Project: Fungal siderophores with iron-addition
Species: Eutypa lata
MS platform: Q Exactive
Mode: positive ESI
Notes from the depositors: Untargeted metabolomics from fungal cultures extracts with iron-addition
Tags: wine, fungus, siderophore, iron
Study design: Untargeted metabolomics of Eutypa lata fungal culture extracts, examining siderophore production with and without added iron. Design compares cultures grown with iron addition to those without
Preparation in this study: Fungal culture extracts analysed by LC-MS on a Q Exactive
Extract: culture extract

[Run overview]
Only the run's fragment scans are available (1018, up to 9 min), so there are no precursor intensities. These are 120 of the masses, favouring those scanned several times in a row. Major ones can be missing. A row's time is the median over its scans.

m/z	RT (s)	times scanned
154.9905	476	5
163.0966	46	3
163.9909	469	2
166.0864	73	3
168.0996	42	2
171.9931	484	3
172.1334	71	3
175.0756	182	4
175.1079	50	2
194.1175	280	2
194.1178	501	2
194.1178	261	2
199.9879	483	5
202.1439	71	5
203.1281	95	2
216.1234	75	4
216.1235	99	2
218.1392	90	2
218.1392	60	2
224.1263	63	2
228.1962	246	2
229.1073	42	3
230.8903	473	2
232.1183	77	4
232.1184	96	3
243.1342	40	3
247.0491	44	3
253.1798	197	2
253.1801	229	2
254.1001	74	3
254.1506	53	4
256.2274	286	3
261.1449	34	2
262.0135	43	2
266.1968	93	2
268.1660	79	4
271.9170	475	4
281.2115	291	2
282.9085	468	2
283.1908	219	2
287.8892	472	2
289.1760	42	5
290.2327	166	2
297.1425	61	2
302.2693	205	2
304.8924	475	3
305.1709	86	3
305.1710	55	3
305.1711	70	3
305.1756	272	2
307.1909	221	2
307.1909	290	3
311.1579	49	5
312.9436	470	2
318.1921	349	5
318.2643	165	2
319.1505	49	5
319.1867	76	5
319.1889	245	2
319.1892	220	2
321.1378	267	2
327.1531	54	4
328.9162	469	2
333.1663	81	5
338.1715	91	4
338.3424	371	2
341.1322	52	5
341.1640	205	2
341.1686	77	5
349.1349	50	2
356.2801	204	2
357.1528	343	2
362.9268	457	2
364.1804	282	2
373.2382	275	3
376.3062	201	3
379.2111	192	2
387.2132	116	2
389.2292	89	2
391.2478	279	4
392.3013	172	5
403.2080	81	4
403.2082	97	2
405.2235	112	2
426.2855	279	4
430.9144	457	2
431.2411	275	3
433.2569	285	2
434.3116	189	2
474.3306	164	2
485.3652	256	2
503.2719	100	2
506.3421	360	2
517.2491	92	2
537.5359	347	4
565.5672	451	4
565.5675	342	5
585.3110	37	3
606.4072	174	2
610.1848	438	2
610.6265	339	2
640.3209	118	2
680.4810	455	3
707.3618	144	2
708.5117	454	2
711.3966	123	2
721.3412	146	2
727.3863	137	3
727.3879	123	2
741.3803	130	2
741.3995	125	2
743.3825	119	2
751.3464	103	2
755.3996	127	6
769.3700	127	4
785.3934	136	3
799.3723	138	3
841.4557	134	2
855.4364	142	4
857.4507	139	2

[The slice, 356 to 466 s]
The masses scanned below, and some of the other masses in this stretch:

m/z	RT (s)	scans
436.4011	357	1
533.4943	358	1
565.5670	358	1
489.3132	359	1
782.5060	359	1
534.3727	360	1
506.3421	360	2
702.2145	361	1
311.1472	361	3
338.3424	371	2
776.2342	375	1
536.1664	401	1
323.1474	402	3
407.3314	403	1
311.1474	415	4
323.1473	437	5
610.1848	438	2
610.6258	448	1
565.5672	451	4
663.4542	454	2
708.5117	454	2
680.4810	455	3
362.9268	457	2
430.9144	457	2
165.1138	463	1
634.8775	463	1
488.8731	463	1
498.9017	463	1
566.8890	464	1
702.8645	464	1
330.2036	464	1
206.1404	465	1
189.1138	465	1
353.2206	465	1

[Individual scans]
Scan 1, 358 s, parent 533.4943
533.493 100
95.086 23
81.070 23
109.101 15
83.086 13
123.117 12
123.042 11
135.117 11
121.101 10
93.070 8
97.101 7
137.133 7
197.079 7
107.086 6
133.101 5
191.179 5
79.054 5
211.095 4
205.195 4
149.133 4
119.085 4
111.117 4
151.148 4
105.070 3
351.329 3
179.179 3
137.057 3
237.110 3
Best ion formula, uncertain: C35H65O3+.
Assigned peaks: 79.054: C6H7+; 81.070: C6H9+; 83.086: C6H11+; 93.070: C7H9+; 95.086: C7H11+; 97.101: C7H13+; 105.070: C8H9+; 107.086: C8H11+; 109.101: C8H13+; 111.117: C8H15+; 119.085: C9H11+; 121.101: C9H13+; 123.117: C9H15+; 133.101: C10H13+; 135.117: C10H15+; 137.133: C10H17+; 149.133: C11H17+; 151.148: C11H19+; 179.179: C13H23+; 191.179: C14H23+; 205.195: C15H25+; 533.493: C35H65O3+ (precursor)

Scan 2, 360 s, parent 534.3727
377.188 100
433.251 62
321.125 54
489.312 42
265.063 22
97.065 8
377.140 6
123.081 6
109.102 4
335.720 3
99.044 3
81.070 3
Fragments with one fitting formula: 123.081 C8H11O+, 97.065 C6H9O+. No formula scored well. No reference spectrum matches.

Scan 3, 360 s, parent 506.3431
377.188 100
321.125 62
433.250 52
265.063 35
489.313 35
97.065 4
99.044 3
Tentatively bis(2,4-ditert-butylphenyl) methyl phosphate, COP(=O)(Oc1ccc(C(C)(C)C)cc1C(C)(C)C)Oc1ccc(C(C)(C)C)cc1C(C)(C)C (C29H45O4P, [M+NH4]+).
Assigned peaks: 97.065: C6H9O+; 265.063: C13H14O4P+; 321.125: C17H22O4P+ (C12H27N lost); 377.188: C21H30O4P+ (C8H19N lost); 433.250: C25H38O4P+ (C4H11N lost); 489.313: C29H46O4P+ (NH3 lost)
Possible structures for C29H45O4P [M+NH4]+ (probability): 64% bis(2,4-ditert-butylphenyl) methyl phosphate, COP(=O)(Oc1ccc(C(C)(C)C)cc1C(C)(C)C)Oc1ccc(C(C)(C)C)cc1C(C)(C)C; 36% something else

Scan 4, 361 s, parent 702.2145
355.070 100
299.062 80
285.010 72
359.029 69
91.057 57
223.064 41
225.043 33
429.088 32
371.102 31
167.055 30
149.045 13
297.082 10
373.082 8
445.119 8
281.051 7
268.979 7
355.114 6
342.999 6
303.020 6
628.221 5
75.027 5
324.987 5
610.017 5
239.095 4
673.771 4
Reads as siloxane background ion.

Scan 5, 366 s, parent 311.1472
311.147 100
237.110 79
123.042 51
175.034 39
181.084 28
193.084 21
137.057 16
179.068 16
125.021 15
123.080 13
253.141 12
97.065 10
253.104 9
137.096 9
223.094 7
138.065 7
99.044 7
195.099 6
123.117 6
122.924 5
C14H24NaO6+; most likely C14H24O6 as [M+Na]+. No structure assigned.
Assigned peaks: 97.065: C6H9O+; 99.044: C5H7O2+; 123.042: C5H8NaO2+ (C9H16O4 lost); 123.080: C8H11O+ (C6H13NaO5 lost); 123.117: C9H15+ (C5H9NaO6 lost); 125.021: C4H6NaO3+ (C10H18O3 lost); 137.057: C6H10NaO2+ (C8H14O4 lost); 137.096: C9H13O+ (C5H11NaO5 lost); 179.068: C8H12NaO3+ (C6H12O3 lost); 181.084: C8H14NaO3+ (C6H10O3 lost); 193.084: C9H14NaO3+ (C5H10O3 lost); 195.099: C9H16NaO3+ (C5H8O3 lost); 223.094: C10H16NaO4+ (C4H8O2 lost); 237.110: C11H18NaO4+ (C3H6O2 lost); 253.104: C11H18NaO5+ (C3H6O lost); 253.141: C12H22NaO4+ (C2H2O2 lost); 311.147: C14H24NaO6+ (precursor)

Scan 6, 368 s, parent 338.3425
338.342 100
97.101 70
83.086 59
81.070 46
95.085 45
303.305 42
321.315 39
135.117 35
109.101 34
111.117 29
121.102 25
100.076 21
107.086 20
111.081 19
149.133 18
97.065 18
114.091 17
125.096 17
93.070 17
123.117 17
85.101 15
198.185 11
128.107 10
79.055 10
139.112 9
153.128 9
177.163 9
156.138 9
C22H44NO+; most likely C22H43NO as [M+H]+. No structure assigned. Class: Fatty Acyls.
Assigned peaks: 79.055: C6H7+; 81.070: C6H9+; 83.086: C6H11+; 85.101: C6H13+; 93.070: C7H9+; 95.085: C7H11+; 97.065: C6H9O+; 97.101: C7H13+; 100.076: C5H10NO+; 107.086: C8H11+; 109.101: C8H13+; 111.081: C7H11O+; 111.117: C8H15+; 114.091: C6H12NO+; 121.102: C9H13+; 123.117: C9H15+; 125.096: C8H13O+; 128.107: C7H14NO+; 135.117: C10H15+; 139.112: C9H15O+ (C13H29N lost); 149.133: C11H17+; 153.128: C10H17O+ (C12H27N lost); 156.138: C9H18NO+ (C13H26 lost); 177.163: C13H21+; 198.185: C12H24NO+ (C10H20 lost); 303.305: C22H39+ (H2O + NH3 lost); 321.315: C22H41O+ (NH3 lost); 338.342: C22H44NO+ (precursor)

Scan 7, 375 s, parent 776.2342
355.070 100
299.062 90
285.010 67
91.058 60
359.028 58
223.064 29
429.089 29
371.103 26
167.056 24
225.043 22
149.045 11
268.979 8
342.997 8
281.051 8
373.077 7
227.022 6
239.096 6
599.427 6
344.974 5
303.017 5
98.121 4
Reads as siloxane background ion.

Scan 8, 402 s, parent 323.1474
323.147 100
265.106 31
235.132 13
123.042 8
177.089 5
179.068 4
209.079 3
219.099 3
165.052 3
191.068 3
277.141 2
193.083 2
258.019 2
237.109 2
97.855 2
C15H24NaO6+; most likely C15H24O6 as [M+Na]+. No structure assigned.
Assigned peaks: 123.042: C5H8NaO2+; 165.052: C7H10NaO3+ (C8H14O3 lost); 177.089: C9H14NaO2+ (C6H10O4 lost); 179.068: C8H12NaO3+ (C7H12O3 lost); 191.068: C9H12NaO3+ (C6H12O3 lost); 193.083: C9H14NaO3+ (C6H10O3 lost); 209.079: C9H14NaO4+ (C6H10O2 lost); 219.099: C11H16NaO3+ (C4H8O3 lost); 235.132: C12H20NaO3+ (C3H4O3 lost); 265.106: C12H18NaO5+ (C3H6O lost); 277.141: C14H22NaO4+ (CH2O2 lost); 323.147: C15H24NaO6+ (precursor)

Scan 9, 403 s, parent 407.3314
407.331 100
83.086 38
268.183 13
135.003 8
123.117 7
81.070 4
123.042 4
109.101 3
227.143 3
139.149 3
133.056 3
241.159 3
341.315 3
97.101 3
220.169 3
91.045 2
Formula candidates: C29H43O+ 0.84. Assuming C29H43O+: assigned ions: 241.159 C17H21O+, 227.143 C16H19O+, 139.149 C10H19+, 123.117 C9H15+, 109.101 C8H13+, 97.101 C7H13+, 83.086 C6H11+, 81.070 C6H9+. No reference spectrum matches.

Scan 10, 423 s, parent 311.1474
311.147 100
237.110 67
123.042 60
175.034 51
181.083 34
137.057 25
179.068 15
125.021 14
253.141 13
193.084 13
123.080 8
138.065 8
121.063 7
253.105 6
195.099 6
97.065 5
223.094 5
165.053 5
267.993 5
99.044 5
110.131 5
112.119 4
C14H24NaO6+; most likely C14H24O6 as [M+Na]+. No structure assigned.
Assigned peaks: 97.065: C6H9O+; 99.044: C5H7O2+; 121.063: C6H10NaO+ (C8H14O5 lost); 123.042: C5H8NaO2+ (C9H16O4 lost); 123.080: C8H11O+ (C6H13NaO5 lost); 125.021: C4H6NaO3+ (C10H18O3 lost); 137.057: C6H10NaO2+ (C8H14O4 lost); 165.053: C7H10NaO3+ (C7H14O3 lost); 179.068: C8H12NaO3+ (C6H12O3 lost); 181.083: C8H14NaO3+ (C6H10O3 lost); 193.084: C9H14NaO3+ (C5H10O3 lost); 195.099: C9H16NaO3+ (C5H8O3 lost); 223.094: C10H16NaO4+ (C4H8O2 lost); 237.110: C11H18NaO4+ (C3H6O2 lost); 253.105: C11H18NaO5+ (C3H6O lost); 253.141: C12H22NaO4+ (C2H2O2 lost); 311.147: C14H24NaO6+ (precursor)

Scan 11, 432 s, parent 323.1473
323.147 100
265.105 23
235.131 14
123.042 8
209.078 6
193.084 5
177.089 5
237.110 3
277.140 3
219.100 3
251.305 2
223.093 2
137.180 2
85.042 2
C15H24NaO6+; most likely C15H24O6 as [M+Na]+. No structure assigned.
Assigned peaks: 123.042: C5H8NaO2+; 177.089: C9H14NaO2+ (C6H10O4 lost); 193.084: C9H14NaO3+ (C6H10O3 lost); 209.078: C9H14NaO4+ (C6H10O2 lost); 219.100: C11H16NaO3+ (C4H8O3 lost); 235.131: C12H20NaO3+ (C3H4O3 lost); 237.110: C11H18NaO4+ (C4H6O2 lost); 265.105: C12H18NaO5+ (C3H6O lost); 323.147: C15H24NaO6+ (precursor)

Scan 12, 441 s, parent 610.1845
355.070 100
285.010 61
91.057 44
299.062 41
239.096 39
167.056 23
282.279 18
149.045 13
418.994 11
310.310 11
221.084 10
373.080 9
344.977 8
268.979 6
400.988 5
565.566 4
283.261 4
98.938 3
Reads as siloxane background ion.

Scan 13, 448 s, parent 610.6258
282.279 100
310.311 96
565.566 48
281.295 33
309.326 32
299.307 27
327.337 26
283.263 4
Neutral losses: C2H7N to 565.566. Formula candidates: C38H80N3O2+ 0.85. If right, neutral C38H79N3O2, [M+H]+. Assuming C38H80N3O2+: assigned ions: 565.566 C36H73N2O2+, 327.337 C20H43N2O+, 310.311 C20H40NO+, 309.326 C20H41N2+, 299.307 C18H39N2O+, 283.263 C18H35O2+, 282.279 C18H36NO+, 281.295 C18H37N2+. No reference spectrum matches.

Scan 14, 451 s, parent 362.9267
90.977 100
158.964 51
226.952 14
Reads as salt cluster ion.

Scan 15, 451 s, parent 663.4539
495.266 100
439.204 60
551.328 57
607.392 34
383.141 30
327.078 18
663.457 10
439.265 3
[M+H]+ of Tris(2,4-di-tert-butylphenyl)phosphate (C42H63O4P); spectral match. CC(C)(C)c1ccc(OP(=O)(Oc2ccc(C(C)(C)C)cc2C(C)(C)C)Oc2ccc(C(C)(C)C)cc2C(C)(C)C)c(C(C)(C)C)c1. Belongs to Organic acids and derivatives / Organic phosphoric acids and derivatives.
Assigned peaks: 383.141: C22H24O4P+; 439.204: C26H32O4P+; 495.266: C30H40O4P+ (C12H24 lost); 551.328: C34H48O4P+ (C8H16 lost); 607.392: C38H56O4P+ (C4H8 lost); 663.457: C42H64O4P+ (precursor)

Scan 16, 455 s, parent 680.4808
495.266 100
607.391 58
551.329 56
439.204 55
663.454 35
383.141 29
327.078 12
Comes out with scan 15, and the two masses fit one molecule, C42H63O4P, as [M+H]+ there and [M+NH4]+ here. Likely Tris(2,4-di-tert-butylphenyl)phosphate, CC(C)(C)c1ccc(OP(=O)(Oc2ccc(C(C)(C)C)cc2C(C)(C)C)Oc2ccc(C(C)(C)C)cc2C(C)(C)C)c(C(C)(C)C)c1 (C42H63O4P, [M+NH4]+). Class: Organic phosphoric acids and derivatives.
Assigned peaks: 327.078: C18H16O4P+; 383.141: C22H24O4P+; 439.204: C26H32O4P+; 495.266: C30H40O4P+ (C12H27N lost); 551.329: C34H48O4P+ (C8H19N lost); 607.391: C38H56O4P+ (C4H11N lost); 663.454: C42H64O4P+ (NH3 lost)
Possible structures for C42H63O4P [M+NH4]+ (probability): 84% Tris(2,4-di-tert-butylphenyl)phosphate, CC(C)(C)c1ccc(OP(=O)(Oc2ccc(C(C)(C)C)cc2C(C)(C)C)Oc2ccc(C(C)(C)C)cc2C(C)(C)C)c(C(C)(C)C)c1; 16% something else

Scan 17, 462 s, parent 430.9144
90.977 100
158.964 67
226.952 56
Reads as salt cluster ion.

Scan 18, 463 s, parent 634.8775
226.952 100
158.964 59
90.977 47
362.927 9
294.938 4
Reads as salt cluster ion.

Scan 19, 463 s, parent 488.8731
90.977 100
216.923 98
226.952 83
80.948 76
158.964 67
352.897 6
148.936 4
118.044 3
Reads as inorganic or metal-containing ion.

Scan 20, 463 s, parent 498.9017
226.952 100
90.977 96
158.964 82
Reads as salt cluster ion.

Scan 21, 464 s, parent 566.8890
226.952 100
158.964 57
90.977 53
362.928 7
Reads as salt cluster ion.

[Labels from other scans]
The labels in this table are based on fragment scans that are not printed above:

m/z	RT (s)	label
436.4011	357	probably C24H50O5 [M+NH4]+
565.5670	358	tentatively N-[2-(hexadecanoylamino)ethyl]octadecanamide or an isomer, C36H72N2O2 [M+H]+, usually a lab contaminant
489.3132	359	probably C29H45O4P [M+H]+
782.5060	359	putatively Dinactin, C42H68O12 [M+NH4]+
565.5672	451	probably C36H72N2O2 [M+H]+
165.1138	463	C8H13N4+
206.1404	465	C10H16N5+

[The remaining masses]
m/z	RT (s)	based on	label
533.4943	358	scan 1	tentatively C35H65O3+
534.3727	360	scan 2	unknown
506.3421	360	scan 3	tentatively bis(2,4-ditert-butylphenyl) methyl phosphate, C29H45O4P [M+NH4]+, usually a lab contaminant
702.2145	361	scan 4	probably a siloxane background ion
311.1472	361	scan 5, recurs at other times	probably C14H24O6 [M+Na]+ (perhaps background, or a peak's tail)
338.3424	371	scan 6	probably C22H43NO [M+H]+
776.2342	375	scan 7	probably a siloxane background ion
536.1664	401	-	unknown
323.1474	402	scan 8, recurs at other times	probably C15H24O6 [M+Na]+ (perhaps background, or a peak's tail)
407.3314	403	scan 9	unknown
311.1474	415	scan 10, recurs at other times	probably C14H24O6 [M+Na]+ (perhaps background, or a peak's tail)
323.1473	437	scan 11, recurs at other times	probably C15H24O6 [M+Na]+ (perhaps background, or a peak's tail)
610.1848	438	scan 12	probably a siloxane background ion
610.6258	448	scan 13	unknown
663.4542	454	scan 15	putatively Tris(2,4-di-tert-butylphenyl)phosphate, C42H63O4P [M+H]+, usually a lab contaminant
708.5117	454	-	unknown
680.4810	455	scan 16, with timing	probably [M+NH4]+ of the molecule that gives 663.4542 (putatively Tris(2,4-di-tert-butylphenyl)phosphate), usually a lab contaminant
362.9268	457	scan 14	probably a salt cluster ion
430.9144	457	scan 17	probably a salt cluster ion
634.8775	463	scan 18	probably a salt cluster ion
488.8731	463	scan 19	probably an inorganic or metal-containing ion
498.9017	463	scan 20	probably a salt cluster ion
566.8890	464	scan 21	probably a salt cluster ion
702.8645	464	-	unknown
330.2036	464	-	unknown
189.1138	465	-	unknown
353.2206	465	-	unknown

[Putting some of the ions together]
- At 454 s, 2 masses probably come from one molecule, putatively Tris(2,4-di-tert-butylphenyl)phosphate (C42H63O4P), usually a lab contaminant: 663.4542 [M+H]+ and 680.4810 [M+NH4]+.